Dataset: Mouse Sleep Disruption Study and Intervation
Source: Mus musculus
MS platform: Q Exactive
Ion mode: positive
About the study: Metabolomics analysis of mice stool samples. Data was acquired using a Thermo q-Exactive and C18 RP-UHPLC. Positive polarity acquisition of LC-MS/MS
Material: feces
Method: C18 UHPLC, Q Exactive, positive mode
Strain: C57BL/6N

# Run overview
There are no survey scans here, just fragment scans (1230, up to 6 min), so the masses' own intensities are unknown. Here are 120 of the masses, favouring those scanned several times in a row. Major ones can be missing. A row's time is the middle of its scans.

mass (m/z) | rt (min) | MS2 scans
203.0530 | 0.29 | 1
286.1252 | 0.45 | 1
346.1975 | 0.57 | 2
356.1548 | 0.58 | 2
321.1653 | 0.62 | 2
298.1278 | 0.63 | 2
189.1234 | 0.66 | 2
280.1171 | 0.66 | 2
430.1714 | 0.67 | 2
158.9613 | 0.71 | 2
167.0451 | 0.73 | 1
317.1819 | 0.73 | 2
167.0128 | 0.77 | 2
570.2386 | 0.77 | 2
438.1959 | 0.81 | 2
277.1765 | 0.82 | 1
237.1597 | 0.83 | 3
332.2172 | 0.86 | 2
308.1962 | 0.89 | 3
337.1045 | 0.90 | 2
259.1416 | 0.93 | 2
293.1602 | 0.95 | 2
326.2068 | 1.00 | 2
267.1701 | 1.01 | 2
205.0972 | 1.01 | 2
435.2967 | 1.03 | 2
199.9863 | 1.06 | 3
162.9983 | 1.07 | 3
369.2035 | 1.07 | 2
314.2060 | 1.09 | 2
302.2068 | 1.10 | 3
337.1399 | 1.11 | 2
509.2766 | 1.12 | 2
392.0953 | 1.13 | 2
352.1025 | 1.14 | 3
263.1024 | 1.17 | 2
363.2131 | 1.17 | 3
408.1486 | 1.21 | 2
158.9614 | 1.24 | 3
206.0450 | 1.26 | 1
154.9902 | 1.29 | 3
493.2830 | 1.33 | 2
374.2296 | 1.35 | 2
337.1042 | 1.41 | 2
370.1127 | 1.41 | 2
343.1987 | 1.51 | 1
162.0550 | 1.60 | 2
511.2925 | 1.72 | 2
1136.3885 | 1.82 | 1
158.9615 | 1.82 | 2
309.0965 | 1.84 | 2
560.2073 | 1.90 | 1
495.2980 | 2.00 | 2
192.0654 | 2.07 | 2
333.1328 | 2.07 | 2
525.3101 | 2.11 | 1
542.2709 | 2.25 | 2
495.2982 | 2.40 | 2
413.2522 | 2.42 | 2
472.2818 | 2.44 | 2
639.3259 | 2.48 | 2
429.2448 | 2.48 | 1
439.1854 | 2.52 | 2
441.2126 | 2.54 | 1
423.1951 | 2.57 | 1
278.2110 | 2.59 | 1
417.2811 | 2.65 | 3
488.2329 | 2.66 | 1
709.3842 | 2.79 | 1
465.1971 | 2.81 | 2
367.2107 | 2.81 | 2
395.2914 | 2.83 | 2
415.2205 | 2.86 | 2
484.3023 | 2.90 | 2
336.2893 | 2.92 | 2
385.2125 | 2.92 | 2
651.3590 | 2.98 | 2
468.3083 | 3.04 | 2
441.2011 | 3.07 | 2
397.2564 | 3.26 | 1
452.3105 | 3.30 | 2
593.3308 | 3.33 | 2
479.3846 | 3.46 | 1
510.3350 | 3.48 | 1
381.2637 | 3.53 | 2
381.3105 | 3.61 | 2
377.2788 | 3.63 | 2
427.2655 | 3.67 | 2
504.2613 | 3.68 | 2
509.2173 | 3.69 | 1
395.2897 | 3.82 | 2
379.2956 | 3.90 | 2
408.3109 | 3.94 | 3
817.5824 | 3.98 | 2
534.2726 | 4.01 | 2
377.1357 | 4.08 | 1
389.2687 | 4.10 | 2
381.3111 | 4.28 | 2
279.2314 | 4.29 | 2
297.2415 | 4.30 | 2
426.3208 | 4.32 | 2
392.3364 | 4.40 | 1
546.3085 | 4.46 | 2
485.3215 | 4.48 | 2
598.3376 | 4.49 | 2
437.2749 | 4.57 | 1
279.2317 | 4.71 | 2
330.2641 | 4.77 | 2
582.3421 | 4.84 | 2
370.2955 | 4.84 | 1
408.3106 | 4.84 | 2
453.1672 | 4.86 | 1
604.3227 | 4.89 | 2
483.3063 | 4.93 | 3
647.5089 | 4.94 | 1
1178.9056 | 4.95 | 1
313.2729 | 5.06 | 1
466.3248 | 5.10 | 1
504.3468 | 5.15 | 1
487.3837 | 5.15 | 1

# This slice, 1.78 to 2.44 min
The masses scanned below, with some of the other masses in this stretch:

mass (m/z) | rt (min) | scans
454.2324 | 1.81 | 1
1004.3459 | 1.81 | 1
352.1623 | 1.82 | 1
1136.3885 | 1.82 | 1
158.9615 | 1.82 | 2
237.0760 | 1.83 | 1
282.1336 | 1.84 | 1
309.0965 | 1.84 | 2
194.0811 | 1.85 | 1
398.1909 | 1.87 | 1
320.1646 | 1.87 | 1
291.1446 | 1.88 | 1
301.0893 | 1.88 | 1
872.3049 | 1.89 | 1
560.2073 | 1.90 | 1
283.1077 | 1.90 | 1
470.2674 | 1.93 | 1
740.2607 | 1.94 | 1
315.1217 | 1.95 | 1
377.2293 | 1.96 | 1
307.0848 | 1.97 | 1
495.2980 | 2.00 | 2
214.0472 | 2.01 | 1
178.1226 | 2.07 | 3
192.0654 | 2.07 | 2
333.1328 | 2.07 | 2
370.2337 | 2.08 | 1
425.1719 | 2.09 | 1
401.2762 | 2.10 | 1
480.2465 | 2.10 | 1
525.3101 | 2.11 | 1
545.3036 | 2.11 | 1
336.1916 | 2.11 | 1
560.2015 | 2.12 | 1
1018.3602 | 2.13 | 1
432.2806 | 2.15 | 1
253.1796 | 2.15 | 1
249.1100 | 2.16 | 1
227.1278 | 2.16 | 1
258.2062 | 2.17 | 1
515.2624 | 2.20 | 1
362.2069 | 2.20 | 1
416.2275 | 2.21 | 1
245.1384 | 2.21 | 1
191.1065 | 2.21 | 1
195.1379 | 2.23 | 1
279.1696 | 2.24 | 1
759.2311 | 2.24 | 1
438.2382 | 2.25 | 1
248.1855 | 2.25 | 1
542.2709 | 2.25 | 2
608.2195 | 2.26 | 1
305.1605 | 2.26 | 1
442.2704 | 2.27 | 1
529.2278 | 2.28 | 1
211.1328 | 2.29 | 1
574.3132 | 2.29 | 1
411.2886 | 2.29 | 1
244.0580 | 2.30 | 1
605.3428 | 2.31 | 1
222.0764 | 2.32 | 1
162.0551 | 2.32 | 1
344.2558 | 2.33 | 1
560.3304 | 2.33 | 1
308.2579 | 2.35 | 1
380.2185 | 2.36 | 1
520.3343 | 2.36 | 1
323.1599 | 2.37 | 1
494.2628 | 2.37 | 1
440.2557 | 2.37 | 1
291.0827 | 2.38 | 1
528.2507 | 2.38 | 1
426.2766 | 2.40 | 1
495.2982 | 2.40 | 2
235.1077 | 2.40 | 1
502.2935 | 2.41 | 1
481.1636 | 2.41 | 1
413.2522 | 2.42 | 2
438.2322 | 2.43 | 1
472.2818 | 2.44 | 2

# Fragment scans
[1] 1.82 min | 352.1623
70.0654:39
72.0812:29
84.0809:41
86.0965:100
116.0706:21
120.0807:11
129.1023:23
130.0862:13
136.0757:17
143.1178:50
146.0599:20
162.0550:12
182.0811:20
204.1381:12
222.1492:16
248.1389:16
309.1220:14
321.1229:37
By mass alone: 143.1178 C7H15N2O+, 136.0757 C8H10NO+, 130.0862 C6H12NO2+, 129.1023 C6H13N2O+, 120.0807 C8H10N+, 116.0706 C5H10NO2+, 86.0965 C5H12N+, 84.0809 C5H10N+, 72.0812 C4H10N+, 70.0654 C4H8N+.

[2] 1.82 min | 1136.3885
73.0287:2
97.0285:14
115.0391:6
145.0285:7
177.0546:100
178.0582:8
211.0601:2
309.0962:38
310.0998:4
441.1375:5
By mass alone: 115.0391 C5H7O3+, 97.0285 C5H5O2+.

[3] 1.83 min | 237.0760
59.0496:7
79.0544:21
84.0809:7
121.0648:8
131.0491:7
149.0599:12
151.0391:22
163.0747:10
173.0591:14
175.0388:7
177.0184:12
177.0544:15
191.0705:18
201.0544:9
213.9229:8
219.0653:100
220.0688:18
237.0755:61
The ion is C12H13O5+.
Peaks:
237.0755: C12H13O5+ (precursor)
219.0653: C12H11O4+ (H2O lost)
201.0544: C12H9O3+ (2 H2O lost)
191.0705: C11H11O3+ (CH2O2 lost)
177.0544: C10H9O3+ (C2H4O2 lost)
177.0184: C9H5O4+ (C3H8O lost)
175.0388: C10H7O3+ (C2H6O2 lost)
173.0591: C11H9O2+ (CH2O2 + H2O lost)
163.0747: C10H11O2+ (C2H2O3 lost)
151.0391: C8H7O3+ (C4H6O2 lost)
149.0599: C9H9O2+ (C3H4O3 lost)
131.0491: C9H7O+
121.0648: C8H9O+
79.0544: C6H7+
59.0496: C3H7O+

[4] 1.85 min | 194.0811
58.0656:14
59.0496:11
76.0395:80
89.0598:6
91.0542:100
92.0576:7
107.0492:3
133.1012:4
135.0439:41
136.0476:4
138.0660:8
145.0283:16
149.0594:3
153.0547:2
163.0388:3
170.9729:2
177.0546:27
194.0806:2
Likely Phenylacetylglycine, O=C(O)CNC(=O)Cc1ccccc1 (C10H11NO3, [M+H]+). Class: Carboxylic acids and derivatives.
Peaks:
194.0806: C10H12NO3+ (precursor)
177.0546: C10H9O3+ (NH3 lost)
145.0283: C9H5O2+
135.0439: C8H7O2+ (C2H5NO lost)
91.0542: C7H7+ benzyl/tropylium
89.0598: C4H9O2+
76.0395: C2H6NO2+
59.0496: C3H7O+
58.0656: C3H8N+
Possible structures for C10H11NO3 [M+H]+ (probability):
Phenylacetylglycine, O=C(O)CNC(=O)Cc1ccccc1: 0.90
something else: 0.10

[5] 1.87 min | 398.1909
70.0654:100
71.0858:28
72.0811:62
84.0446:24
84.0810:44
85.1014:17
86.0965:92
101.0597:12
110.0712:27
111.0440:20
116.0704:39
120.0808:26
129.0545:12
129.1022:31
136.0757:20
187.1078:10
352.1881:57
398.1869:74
Candidate ion formulas, none certain: C18H28N3O7+ 0.30. By mass alone: 136.0757 C8H10NO+, 129.1022 C6H13N2O+, 120.0808 C8H10N+, 116.0704 C5H10NO2+, 111.0440 C6H7O2+, 110.0712 C5H8N3+, 101.0597 C5H9O2+, 86.0965 C5H12N+, 85.1014 C6H13+, 84.0810 C5H10N+, 84.0446 C4H6NO+, 72.0811 C4H10N+, 71.0858 C5H11+, 70.0654 C4H8N+.

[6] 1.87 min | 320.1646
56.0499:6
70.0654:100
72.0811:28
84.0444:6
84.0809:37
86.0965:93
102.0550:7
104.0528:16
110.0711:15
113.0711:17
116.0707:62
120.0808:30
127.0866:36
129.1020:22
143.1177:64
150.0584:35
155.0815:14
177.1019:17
C13H26N3O4S+; most likely C13H25N3O4S as [M+H]+. No structure assigned. A better scan would help confirm this.
Peaks:
177.1019: C10H13N2O+
155.0815: C7H11N2O2+
150.0584: C5H12NO2S+
143.1177: C7H15N2O+
129.1020: C6H13N2O+
127.0866: C6H11N2O+
120.0808: C8H10N+
116.0707: C5H10NO2+
113.0711: C5H9N2O+
110.0711: C5H8N3+
104.0528: C4H10NS+
102.0550: C4H8NO2+
86.0965: C5H12N+
84.0809: C5H10N+
84.0444: C4H6NO+
72.0811: C4H10N+
70.0654: C4H8N+
56.0499: C3H6N+
Possible structures for C13H25N3O4S [M+H]+ (probability):
Gly-Leu-Met, CSCCC(NC(=O)C(CC(C)C)NC(=O)CN)C(=O)O: 0.17
Gly-Ile-Met, CCC(C)C(NC(=O)CN)C(=O)NC(CCSC)C(=O)O: 0.03
something else: 0.80

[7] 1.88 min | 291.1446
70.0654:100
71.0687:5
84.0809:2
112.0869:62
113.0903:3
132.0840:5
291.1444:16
Candidate ion formulas, none certain: C14H19N4O3+ 0.78. If right, neutral C14H18N4O3, [M+H]+. If C14H19N4O3+: fragments: 112.0869 C5H10N3+, 70.0654 C4H8N+.

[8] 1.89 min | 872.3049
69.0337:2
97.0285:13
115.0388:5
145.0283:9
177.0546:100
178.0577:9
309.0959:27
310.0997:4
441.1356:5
C35H54NO24+; most likely C35H50O24 as [M+NH4]+. No structure assigned. Class: Cinnamic acids and derivatives.
Peaks:
309.0959: C15H17O7+
177.0546: C10H9O3+
145.0283: C9H5O2+
115.0388: C5H7O3+
97.0285: C5H5O2+

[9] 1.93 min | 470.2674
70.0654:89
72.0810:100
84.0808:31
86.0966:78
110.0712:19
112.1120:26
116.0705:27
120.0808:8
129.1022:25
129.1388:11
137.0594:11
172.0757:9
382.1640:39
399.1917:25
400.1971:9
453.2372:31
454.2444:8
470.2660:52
By mass alone: 129.1388 C7H17N2+, 129.1022 C6H13N2O+, 120.0808 C8H10N+, 116.0705 C5H10NO2+, 112.1120 C7H14N+, 110.0712 C5H8N3+, 86.0966 C5H12N+, 84.0808 C5H10N+, 72.0810 C4H10N+, 70.0654 C4H8N+.

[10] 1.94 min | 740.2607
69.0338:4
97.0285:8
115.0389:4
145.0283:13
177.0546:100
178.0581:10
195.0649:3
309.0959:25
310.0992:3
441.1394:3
C30H46NO20+; most likely C30H42O20 as [M+NH4]+. No structure assigned. Class: Cinnamic acids and derivatives.
Peaks:
309.0959: C15H17O7+
177.0546: C10H9O3+
145.0283: C9H5O2+
97.0285: C5H5O2+
69.0338: C4H5O+
Possible structures for C30H42O20 [M+NH4]+ (probability):
COc1cc(C=CC(=O)OCC2OC(OC3C(O)COC(OC4COC(OC5COC(O)C(O)C5O)C(O)C4O)C3O)C(O)C2O)ccc1O: 0.09
COc1cc(C=CC(=O)OCC2OC(OC3C(O)COC(OC4COC(O)C(O)C4O)C3O)C(OC3OCC(O)C(O)C3O)C2O)ccc1O: 0.07
COc1cc(C=CC(=O)OCC2OC(OC3C(OC4OCC(O)C(O)C4O)COC(OC(CO)C(O)C(O)C=O)C3O)C(O)C2O)ccc1O: 0.04
something else: 0.80

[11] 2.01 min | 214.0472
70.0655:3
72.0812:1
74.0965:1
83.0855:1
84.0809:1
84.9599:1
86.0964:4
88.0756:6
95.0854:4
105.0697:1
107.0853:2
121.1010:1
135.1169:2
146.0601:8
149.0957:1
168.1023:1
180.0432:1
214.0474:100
[M+Na]+ of C10H9NO3; a weak lead is 5-hydroxyindole-3-acetic acid, O=C(O)Cc1c[nH]c2ccc(O)cc12 or something close to it.

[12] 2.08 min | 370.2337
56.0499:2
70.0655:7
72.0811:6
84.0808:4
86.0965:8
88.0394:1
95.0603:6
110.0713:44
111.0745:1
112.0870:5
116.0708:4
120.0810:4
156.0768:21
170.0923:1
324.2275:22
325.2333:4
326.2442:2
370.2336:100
Best ion formula, uncertain: C18H32N3O5+. Class: Carboxylic acids and derivatives.
Peaks:
370.2336: C18H32N3O5+ (precursor)
326.2442: C17H32N3O3+ (CO2 lost)
324.2275: C17H30N3O3+ (CH2O2 lost)
156.0768: C6H10N3O2+
120.0810: C8H10N+
116.0708: C5H10NO2+
112.0870: C5H10N3+
110.0713: C5H8N3+
95.0603: C5H7N2+
86.0965: C5H12N+
84.0808: C5H10N+
72.0811: C4H10N+
70.0655: C4H8N+
56.0499: C3H6N+

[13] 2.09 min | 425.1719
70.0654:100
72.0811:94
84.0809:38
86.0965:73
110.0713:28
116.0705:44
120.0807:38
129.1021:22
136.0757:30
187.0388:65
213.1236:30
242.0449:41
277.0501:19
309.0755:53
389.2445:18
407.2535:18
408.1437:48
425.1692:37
Candidate ion formulas, none certain: C23H25N2O6+ 0.42; C18H30N2NaO6S+ 0.09. By mass alone: 136.0757 C8H10NO+, 120.0807 C8H10N+, 116.0705 C5H10NO2+, 110.0713 C5H8N3+, 86.0965 C5H12N+, 84.0809 C5H10N+, 72.0811 C4H10N+, 70.0654 C4H8N+.

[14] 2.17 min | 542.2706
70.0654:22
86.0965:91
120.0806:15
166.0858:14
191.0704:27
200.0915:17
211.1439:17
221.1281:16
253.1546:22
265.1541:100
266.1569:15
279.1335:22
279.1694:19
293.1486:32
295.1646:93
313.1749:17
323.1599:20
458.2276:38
C25H40N3O10+; most likely C25H39N3O10 as [M+H]+. No structure assigned.
Peaks:
458.2276: C24H32N3O6+
323.1599: C16H23N2O5+
313.1749: C15H25N2O5+
295.1646: C15H23N2O4+
293.1486: C15H21N2O4+
279.1694: C15H23N2O3+
279.1335: C14H19N2O4+
265.1541: C14H21N2O3+
253.1546: C13H21N2O3+
221.1281: C12H17N2O2+
211.1439: C11H19N2O2+
200.0915: C9H14NO4+
191.0704: C11H11O3+
166.0858: C9H12NO2+
120.0806: C8H10N+
86.0965: C5H12N+
70.0654: C4H8N+
Possible structures for C25H39N3O10 [M+H]+ (probability):
CC(C)CC(NC(=O)C(NCC(=O)C(O)C(O)C(O)CO)C(C)O)C(=O)NC(Cc1ccccc1)C(=O)O (in silico): 0.16
CCC(C)C(NC(=O)C(NCC(=O)C(O)C(O)C(O)CO)C(C)O)C(=O)NC(Cc1ccccc1)C(=O)O (in silico): 0.03
something else: 0.81

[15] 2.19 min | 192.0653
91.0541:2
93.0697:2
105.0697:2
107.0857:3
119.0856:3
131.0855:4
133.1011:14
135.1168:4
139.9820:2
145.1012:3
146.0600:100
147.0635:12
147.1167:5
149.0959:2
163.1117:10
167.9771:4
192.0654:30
Elutes with scan 11, and the two masses fit one molecule, C10H9NO3, as [M+Na]+ there and [M+H]+ here. The ion is then C10H10NO3+.
Peaks:
192.0654: C10H10NO3+ (precursor)
146.0600: C9H8NO+ (CH2O2 lost)
Possible structures for C10H9NO3 [M+H]+ (probability):
5-hydroxyindole-3-acetic acid, O=C(O)Cc1c[nH]c2ccc(O)cc12: 0.43
(2-oxo-2,3-dihydro-1H-indol-3-yl)acetic acid, O=C(O)CC1C(O)=Nc2ccccc21: 0.12
something else: 0.45

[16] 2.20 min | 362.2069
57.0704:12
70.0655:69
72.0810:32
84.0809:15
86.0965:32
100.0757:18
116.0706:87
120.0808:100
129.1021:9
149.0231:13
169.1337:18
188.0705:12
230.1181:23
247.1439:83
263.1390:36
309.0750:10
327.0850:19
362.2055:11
C19H28N3O4+; most likely C19H27N3O4 as [M+H]+. No structure assigned. Class: Carboxylic acids and derivatives.
Peaks:
362.2055: C19H28N3O4+ (precursor)
263.1390: C14H19N2O3+ (C5H9NO lost)
247.1439: C14H19N2O2+
230.1181: C14H16NO2+
188.0705: C11H10NO2+
169.1337: C9H17N2O+
149.0231: C8H5O3+
129.1021: C6H13N2O+
120.0808: C8H10N+
116.0706: C5H10NO2+
100.0757: C5H10NO+
86.0965: C5H12N+
84.0809: C5H10N+
72.0810: C4H10N+
70.0655: C4H8N+
57.0704: C4H9+
Possible structures for C19H27N3O4 [M+H]+ (probability):
NCCCCC(=O)NC(Cc1ccccc1)C(=O)N1CCCC1C(=O)O (in silico): 0.17
Val-Phe-Pro, CC(C)C(N)C(=O)NC(Cc1ccccc1)C(=O)N1CCCC1C(=O)O: 0.04
something else: 0.79

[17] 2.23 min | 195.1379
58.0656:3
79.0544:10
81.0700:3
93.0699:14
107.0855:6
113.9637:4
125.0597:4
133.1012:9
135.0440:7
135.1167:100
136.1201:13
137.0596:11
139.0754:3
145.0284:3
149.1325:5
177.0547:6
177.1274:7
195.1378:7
The ion is C12H19O2+.
Peaks:
195.1378: C12H19O2+ (precursor)
177.1274: C12H17O+ (H2O lost)
149.1325: C11H17+ (CH2O2 lost)
137.0596: C8H9O2+ (C4H10 lost)
135.1167: C10H15+ (C2H4O2 lost)
133.1012: C10H13+ (C2H6O2 lost)
125.0597: C7H9O2+ (C5H10 lost)
107.0855: C8H11+ (C4H8O2 lost)
93.0699: C7H9+
79.0544: C6H7+

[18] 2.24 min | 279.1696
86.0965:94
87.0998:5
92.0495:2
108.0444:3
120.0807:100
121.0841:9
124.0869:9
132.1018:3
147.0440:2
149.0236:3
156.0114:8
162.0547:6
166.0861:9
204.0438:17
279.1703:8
Formula C15H22N2O3, ion [M+H]+. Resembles H-Leu-Phe-OH (CC(C)CC(N)C(=O)NC(Cc1ccccc1)C(=O)O) but not peak for peak; possibly an isomer. Alternative with the same formula: H-Phe-Leu-OH (CC(C)CC(NC(=O)C(N)Cc1ccccc1)C(=O)O).
Peaks:
279.1703: C15H23N2O3+ (precursor)
166.0861: C9H12NO2+
149.0236: C8H5O3+
132.1018: C6H14NO2+
120.0807: C8H10N+
86.0965: C5H12N+

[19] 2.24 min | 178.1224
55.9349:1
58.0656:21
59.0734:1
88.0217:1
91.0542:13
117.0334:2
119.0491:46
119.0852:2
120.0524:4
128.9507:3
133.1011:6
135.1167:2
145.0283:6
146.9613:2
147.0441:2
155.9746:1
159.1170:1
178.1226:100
The ion is C11H16NO+.
Peaks:
178.1226: C11H16NO+ (precursor)
135.1167: C10H15+ (HNCO lost)
133.1011: C10H13+ (CH3NO lost)
119.0852: C9H11+ (C2H5NO lost)
119.0491: C8H7O+ (C3H9N lost)
91.0542: C7H7+ (C4H9NO lost)
58.0656: C3H8N+
Possible structures for C11H16NO [M]+ (probability):
(3-formylphenyl)methyl-trimethylazanium, C[N+](C)(C)Cc1cccc(C=O)c1: 0.08
(2-formylphenyl)methyl-trimethylazanium, C[N+](C)(C)Cc1ccccc1C=O: 0.05
something else: 0.87

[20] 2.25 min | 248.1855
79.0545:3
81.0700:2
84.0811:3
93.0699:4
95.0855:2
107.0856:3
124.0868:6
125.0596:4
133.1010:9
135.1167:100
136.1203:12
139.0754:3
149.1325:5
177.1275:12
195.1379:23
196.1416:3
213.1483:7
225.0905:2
C12H26NO4+; most likely C12H22O4 as [M+NH4]+. No structure assigned.
Peaks:
213.1483: C12H21O3+ (H2O + NH3 lost)
195.1379: C12H19O2+ (2 H2O + NH3 lost)
177.1275: C12H17O+
149.1325: C11H17+
135.1167: C10H15+
133.1010: C10H13+
93.0699: C7H9+

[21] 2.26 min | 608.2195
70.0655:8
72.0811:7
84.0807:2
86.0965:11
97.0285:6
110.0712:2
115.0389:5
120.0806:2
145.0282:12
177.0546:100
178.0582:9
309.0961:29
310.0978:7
[M+NH4]+ of C25H34O16; a weak lead is COc1cc(C=CC(=O)OCC2OC(OC3C(O)COC(OC4COC(O)C(O)C4O)C3O)C(O)C2O)ccc1O or something close to it.
Peaks:
309.0961: C15H17O7+
177.0546: C10H9O3+
145.0282: C9H5O2+
115.0389: C5H7O3+
97.0285: C5H5O2+

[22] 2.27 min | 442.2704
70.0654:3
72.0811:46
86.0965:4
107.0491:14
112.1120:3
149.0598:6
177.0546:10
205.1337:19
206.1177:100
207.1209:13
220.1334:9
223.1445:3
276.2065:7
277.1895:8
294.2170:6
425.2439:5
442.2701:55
C25H36N3O4+; most likely C25H35N3O4 as [M+H]+. No structure assigned. Class: Phenols.
Peaks:
442.2701: C25H36N3O4+ (precursor)
425.2439: C25H33N2O4+ (NH3 lost)
294.2170: C16H28N3O2+
276.2065: C16H26N3O+
220.1334: C13H18NO2+
206.1177: C12H16NO2+
205.1337: C12H17N2O+
177.0546: C10H9O3+
149.0598: C9H9O2+
107.0491: C7H7O+
86.0965: C5H12N+
72.0811: C4H10N+
Possible structures for C25H35N3O4 [M+H]+ (probability):
NCCCCN(CCCNC(=O)CCc1ccc(O)cc1)C(=O)CCc1ccc(O)cc1 (in silico): 0.17
O=C(CCc1ccc(O)cc1)NCCCCNCCCNC(=O)CCc1ccc(O)cc1 (in silico): 0.03
something else: 0.80

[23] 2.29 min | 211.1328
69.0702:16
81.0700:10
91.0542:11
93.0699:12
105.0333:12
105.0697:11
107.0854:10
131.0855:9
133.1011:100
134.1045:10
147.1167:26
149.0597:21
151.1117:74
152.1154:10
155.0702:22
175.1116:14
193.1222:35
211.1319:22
[M+H]+, C12H18O3, C1CC(CC(=O)O)C(CC=CCC)C1=O, Jasmonic acid [level 2]. Class: Lipids and lipid-like molecules / Fatty Acyls.
Peaks:
211.1319: C12H19O3+ (precursor)
193.1222: C12H17O2+ (H2O lost)
175.1116: C12H15O+ (2 H2O lost)
155.0702: C8H11O3+ (C4H8 lost)
151.1117: C10H15O+ (C2H4O2 lost)
147.1167: C11H15+ (CH2O2 + H2O lost)
133.1011: C10H13+ (C2H6O3 lost)
131.0855: C10H11+
107.0854: C8H11+
105.0697: C8H9+
93.0699: C7H9+
91.0542: C7H7+
81.0700: C6H9+
69.0702: C5H9+

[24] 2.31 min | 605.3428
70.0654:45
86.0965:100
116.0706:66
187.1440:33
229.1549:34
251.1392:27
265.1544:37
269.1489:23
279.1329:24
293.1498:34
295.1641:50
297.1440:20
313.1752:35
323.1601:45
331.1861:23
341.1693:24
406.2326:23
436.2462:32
C27H49N4O11+; most likely C27H48N4O11 as [M+H]+. No structure assigned.
Peaks:
436.2462: C24H36O7+•
341.1693: C16H25N2O6+
331.1861: C15H27N2O6+
323.1601: C16H23N2O5+
313.1752: C15H25N2O5+
297.1440: C14H21N2O5+
295.1641: C15H23N2O4+
293.1498: C15H21N2O4+
279.1329: C14H19N2O4+
269.1489: C13H21N2O4+
265.1544: C14H21N2O3+
251.1392: C13H19N2O3+
229.1549: C11H21N2O3+
187.1440: C9H19N2O2+
116.0706: C5H10NO2+
86.0965: C5H12N+
70.0654: C4H8N+

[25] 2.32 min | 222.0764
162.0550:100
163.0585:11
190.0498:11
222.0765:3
C11H12NO4+; most likely C11H11NO4 as [M+H]+. No structure assigned.
Peaks:
222.0765: C11H12NO4+ (precursor)
190.0498: C10H8NO3+ (CH4O lost)
162.0550: C9H8NO2+ (C2H4O2 lost)
Possible structures for C11H11NO4 [M+H]+ (probability):
Methyl 5-hydroxyoxindole-3-acetate, COC(=O)CC1C(=O)Nc2ccc(O)cc21: 0.12
something else: 0.88

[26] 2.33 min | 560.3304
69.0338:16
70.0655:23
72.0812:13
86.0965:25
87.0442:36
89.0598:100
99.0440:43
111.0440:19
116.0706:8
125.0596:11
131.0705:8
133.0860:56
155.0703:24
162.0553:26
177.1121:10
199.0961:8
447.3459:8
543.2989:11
The ion is C24H50NO13+.
Peaks:
543.2989: C24H47O13+ (NH3 lost)
199.0961: C10H15O4+
177.1121: C8H17O4+
162.0553: C9H8NO2+
155.0703: C8H11O3+
133.0860: C6H13O3+
131.0705: C6H11O3+
125.0596: C7H9O2+
111.0440: C6H7O2+
99.0440: C5H7O2+
89.0598: C4H9O2+
87.0442: C4H7O2+
69.0338: C4H5O+

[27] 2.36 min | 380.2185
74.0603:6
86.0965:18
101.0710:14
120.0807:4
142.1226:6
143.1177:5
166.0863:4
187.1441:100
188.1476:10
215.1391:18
C19H30N3O5+; most likely C19H29N3O5 as [M+H]+. No structure assigned. Class: Polypeptides.
Peaks:
215.1391: C10H19N2O3+
187.1441: C9H19N2O2+
166.0863: C9H12NO2+
143.1177: C7H15N2O+
142.1226: C8H16NO+
120.0807: C8H10N+
101.0710: C4H9N2O+
86.0965: C5H12N+
74.0603: C3H8NO+
Possible structures for C19H29N3O5 [M+H]+ (probability):
Thr-Ile-Phe, CCC(C)C(NC(=O)C(N)C(C)O)C(=O)NC(Cc1ccccc1)C(=O)O: 0.44
Thr-Leu-Phe, CC(C)CC(NC(=O)C(N)C(C)O)C(=O)NC(Cc1ccccc1)C(=O)O: 0.07
something else: 0.49

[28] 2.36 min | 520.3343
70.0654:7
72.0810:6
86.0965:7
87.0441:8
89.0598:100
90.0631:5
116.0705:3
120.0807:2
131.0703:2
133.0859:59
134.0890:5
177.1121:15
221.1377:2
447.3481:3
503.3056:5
The ion is C22H50NO12+. Class: Organooxygen compounds.
Peaks:
503.3056: C22H47O12+ (NH3 lost)
177.1121: C8H17O4+
133.0859: C6H13O3+
89.0598: C4H9O2+
87.0441: C4H7O2+

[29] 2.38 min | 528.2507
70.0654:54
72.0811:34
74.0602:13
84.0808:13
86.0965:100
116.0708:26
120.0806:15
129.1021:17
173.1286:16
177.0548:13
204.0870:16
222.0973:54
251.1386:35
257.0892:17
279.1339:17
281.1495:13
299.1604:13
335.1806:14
Candidate ion formulas, none certain: C19H38N5O12+ 0.30. By mass alone: 173.1286 C8H17N2O2+, 120.0806 C8H10N+, 116.0708 C5H10NO2+, 86.0965 C5H12N+, 84.0808 C5H10N+, 74.0602 C3H8NO+, 72.0811 C4H10N+, 70.0654 C4H8N+.

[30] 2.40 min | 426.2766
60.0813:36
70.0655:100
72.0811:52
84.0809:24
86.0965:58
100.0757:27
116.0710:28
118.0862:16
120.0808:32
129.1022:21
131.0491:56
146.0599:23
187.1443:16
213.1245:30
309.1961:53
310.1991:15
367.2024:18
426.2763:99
Precursor loses C3H9N to 367.2024. By mass alone: 129.1022 C6H13N2O+, 120.0808 C8H10N+, 118.0862 C5H12NO2+, 116.0710 C5H10NO2+, 100.0757 C5H10NO+, 86.0965 C5H12N+, 84.0809 C5H10N+, 72.0811 C4H10N+, 70.0655 C4H8N+, 60.0813 C3H10N+.

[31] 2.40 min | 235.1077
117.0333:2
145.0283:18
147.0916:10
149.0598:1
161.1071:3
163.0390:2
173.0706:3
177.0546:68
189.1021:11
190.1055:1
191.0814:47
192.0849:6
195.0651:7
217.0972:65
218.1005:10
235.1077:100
The ion is C12H15N2O3+.
Peaks:
235.1077: C12H15N2O3+ (precursor)
217.0972: C12H13N2O2+ (H2O lost)
191.0814: C10H11N2O2+ (C2H4O lost)
189.1021: C11H13N2O+ (CH2O2 lost)
177.0546: C10H9O3+ (C2H6N2 lost)
161.1071: C10H13N2+ (C2H2O3 lost)
147.0916: C9H11N2+ (C3H4O3 lost)
145.0283: C9H5O2+ (C3H10N2O lost)

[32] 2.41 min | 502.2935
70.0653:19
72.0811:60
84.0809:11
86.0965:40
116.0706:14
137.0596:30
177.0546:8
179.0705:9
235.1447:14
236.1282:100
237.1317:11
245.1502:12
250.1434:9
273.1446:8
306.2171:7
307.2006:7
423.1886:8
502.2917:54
C27H40N3O6+; most likely C27H39N3O6 as [M+H]+. No structure assigned. Class: Phenols.
Peaks:
502.2917: C27H40N3O6+ (precursor)
307.2006: C17H27N2O3+
306.2171: C17H28N3O2+
273.1446: C12H21N2O5+
250.1434: C14H20NO3+
245.1502: C11H21N2O4+
236.1282: C13H18NO3+
235.1447: C13H19N2O2+
179.0705: C10H11O3+
177.0546: C10H9O3+
137.0596: C8H9O2+
116.0706: C5H10NO2+
86.0965: C5H12N+
84.0809: C5H10N+
72.0811: C4H10N+
70.0653: C4H8N+
Possible structures for C27H39N3O6 [M+H]+ (probability):
COc1cc(CCC(=O)NCCCCNCCCNC(=O)CCc2ccc(O)c(OC)c2)ccc1O (in silico): 0.06
COc1cc(CCC(=O)NCCCN(CCCCN)C(=O)CCc2ccc(O)c(OC)c2)ccc1O (in silico): 0.05
something else: 0.89

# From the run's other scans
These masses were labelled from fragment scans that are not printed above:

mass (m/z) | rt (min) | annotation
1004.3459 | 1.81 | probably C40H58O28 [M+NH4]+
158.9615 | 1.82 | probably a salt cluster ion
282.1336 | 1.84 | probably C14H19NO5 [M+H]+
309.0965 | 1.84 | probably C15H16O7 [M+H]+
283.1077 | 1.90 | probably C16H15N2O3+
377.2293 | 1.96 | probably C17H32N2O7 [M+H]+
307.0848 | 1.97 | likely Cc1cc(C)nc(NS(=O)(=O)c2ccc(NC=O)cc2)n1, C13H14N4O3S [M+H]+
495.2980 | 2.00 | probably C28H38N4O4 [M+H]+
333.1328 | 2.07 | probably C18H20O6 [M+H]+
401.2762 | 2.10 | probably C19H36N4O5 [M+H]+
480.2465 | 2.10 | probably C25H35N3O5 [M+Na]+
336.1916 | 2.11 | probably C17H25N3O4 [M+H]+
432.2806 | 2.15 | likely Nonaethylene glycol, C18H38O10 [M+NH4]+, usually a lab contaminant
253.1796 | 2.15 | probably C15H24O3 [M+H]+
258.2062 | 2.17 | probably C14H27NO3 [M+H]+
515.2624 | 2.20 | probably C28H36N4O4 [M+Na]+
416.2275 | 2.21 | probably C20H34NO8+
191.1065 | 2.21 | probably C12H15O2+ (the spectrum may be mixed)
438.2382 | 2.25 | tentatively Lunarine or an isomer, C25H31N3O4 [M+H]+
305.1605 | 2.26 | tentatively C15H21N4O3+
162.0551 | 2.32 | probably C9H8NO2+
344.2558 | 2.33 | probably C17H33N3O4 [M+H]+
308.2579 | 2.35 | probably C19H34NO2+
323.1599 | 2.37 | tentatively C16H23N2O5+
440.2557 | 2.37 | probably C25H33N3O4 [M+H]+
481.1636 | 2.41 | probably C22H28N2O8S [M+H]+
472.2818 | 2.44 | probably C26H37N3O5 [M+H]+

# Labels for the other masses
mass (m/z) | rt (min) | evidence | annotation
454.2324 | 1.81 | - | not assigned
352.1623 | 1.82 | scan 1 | not assigned
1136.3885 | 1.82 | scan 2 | not assigned
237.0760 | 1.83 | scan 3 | C12H13O5+
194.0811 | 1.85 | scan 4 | likely Phenylacetylglycine, C10H11NO3 [M+H]+
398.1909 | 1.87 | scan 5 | not assigned
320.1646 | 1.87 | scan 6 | probably C13H25N3O4S [M+H]+
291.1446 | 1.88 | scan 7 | not assigned
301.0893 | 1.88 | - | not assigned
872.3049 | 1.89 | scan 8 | probably C35H50O24 [M+NH4]+
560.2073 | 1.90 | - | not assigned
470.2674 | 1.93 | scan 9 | not assigned
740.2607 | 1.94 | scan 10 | probably C30H42O20 [M+NH4]+
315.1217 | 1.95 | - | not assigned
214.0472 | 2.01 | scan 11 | tentatively 5-hydroxyindole-3-acetic acid or an isomer, C10H9NO3 [M+Na]+
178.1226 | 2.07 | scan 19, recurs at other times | C11H16NO+ (perhaps background, or a peak's tail)
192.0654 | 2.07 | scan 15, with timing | probably [M+H]+ of the molecule that gives 214.0472 (tentatively 5-hydroxyindole-3-acetic acid or an isomer)
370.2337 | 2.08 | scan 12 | tentatively C18H32N3O5+
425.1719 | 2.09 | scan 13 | not assigned
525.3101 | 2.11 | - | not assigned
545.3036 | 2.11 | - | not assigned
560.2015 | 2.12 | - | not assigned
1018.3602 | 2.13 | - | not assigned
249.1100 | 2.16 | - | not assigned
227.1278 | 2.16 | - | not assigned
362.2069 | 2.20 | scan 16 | probably C19H27N3O4 [M+H]+
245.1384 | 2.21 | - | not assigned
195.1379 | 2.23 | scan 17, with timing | probably [M+H-2H2O]+ of the molecule that gives 248.1855 (C12H22O4)
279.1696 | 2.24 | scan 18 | tentatively H-Leu-Phe-OH or an isomer, C15H22N2O3 [M+H]+
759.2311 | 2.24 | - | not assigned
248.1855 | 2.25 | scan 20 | probably C12H22O4 [M+NH4]+
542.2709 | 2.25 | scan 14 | probably C25H39N3O10 [M+H]+
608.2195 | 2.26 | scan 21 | tentatively COc1cc(C=CC(=O)OCC2OC(OC3C(O)COC(OC4COC(O)C(O)C4O)C3O)C(O)C2O)ccc1O or an isomer, C25H34O16 [M+NH4]+
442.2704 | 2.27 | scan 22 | probably C25H35N3O4 [M+H]+
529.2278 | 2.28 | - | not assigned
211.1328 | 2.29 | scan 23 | putatively Jasmonic acid, C12H18O3 [M+H]+
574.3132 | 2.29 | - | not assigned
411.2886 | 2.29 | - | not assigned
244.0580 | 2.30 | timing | probably [M+Na]+ of the molecule that gives 222.0764 (C11H11NO4)
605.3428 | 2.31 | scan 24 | probably C27H48N4O11 [M+H]+
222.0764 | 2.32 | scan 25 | probably C11H11NO4 [M+H]+
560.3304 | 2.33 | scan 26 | C24H50NO13+
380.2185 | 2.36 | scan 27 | probably C19H29N3O5 [M+H]+
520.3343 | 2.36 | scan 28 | C22H50NO12+
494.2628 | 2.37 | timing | probably [M+Na]+ of the molecule that gives 472.2818 (C26H37N3O5)
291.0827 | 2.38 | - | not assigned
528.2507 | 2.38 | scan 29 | not assigned
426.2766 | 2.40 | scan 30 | not assigned
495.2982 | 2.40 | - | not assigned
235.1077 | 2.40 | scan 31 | C12H15N2O3+
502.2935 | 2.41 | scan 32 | probably C27H39N3O6 [M+H]+
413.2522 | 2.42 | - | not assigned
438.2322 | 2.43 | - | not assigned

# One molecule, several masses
- At 2.01 min, 2 masses probably come from one molecule, tentatively 5-hydroxyindole-3-acetic acid or an isomer (C10H9NO3): 214.0472 [M+Na]+ and 192.0654 [M+H]+.
- At 2.25 min, 2 masses probably come from one molecule, C12H22O4: 248.1855 [M+NH4]+ and 195.1379 [M+H-2H2O]+.
- At 2.32 min, 2 masses probably come from one molecule, C11H11NO4: 222.0764 [M+H]+ and 244.0580 [M+Na]+.
- At 2.44 min, 2 masses probably come from one molecule, C26H37N3O5: 472.2818 [M+H]+ and 494.2628 [M+Na]+.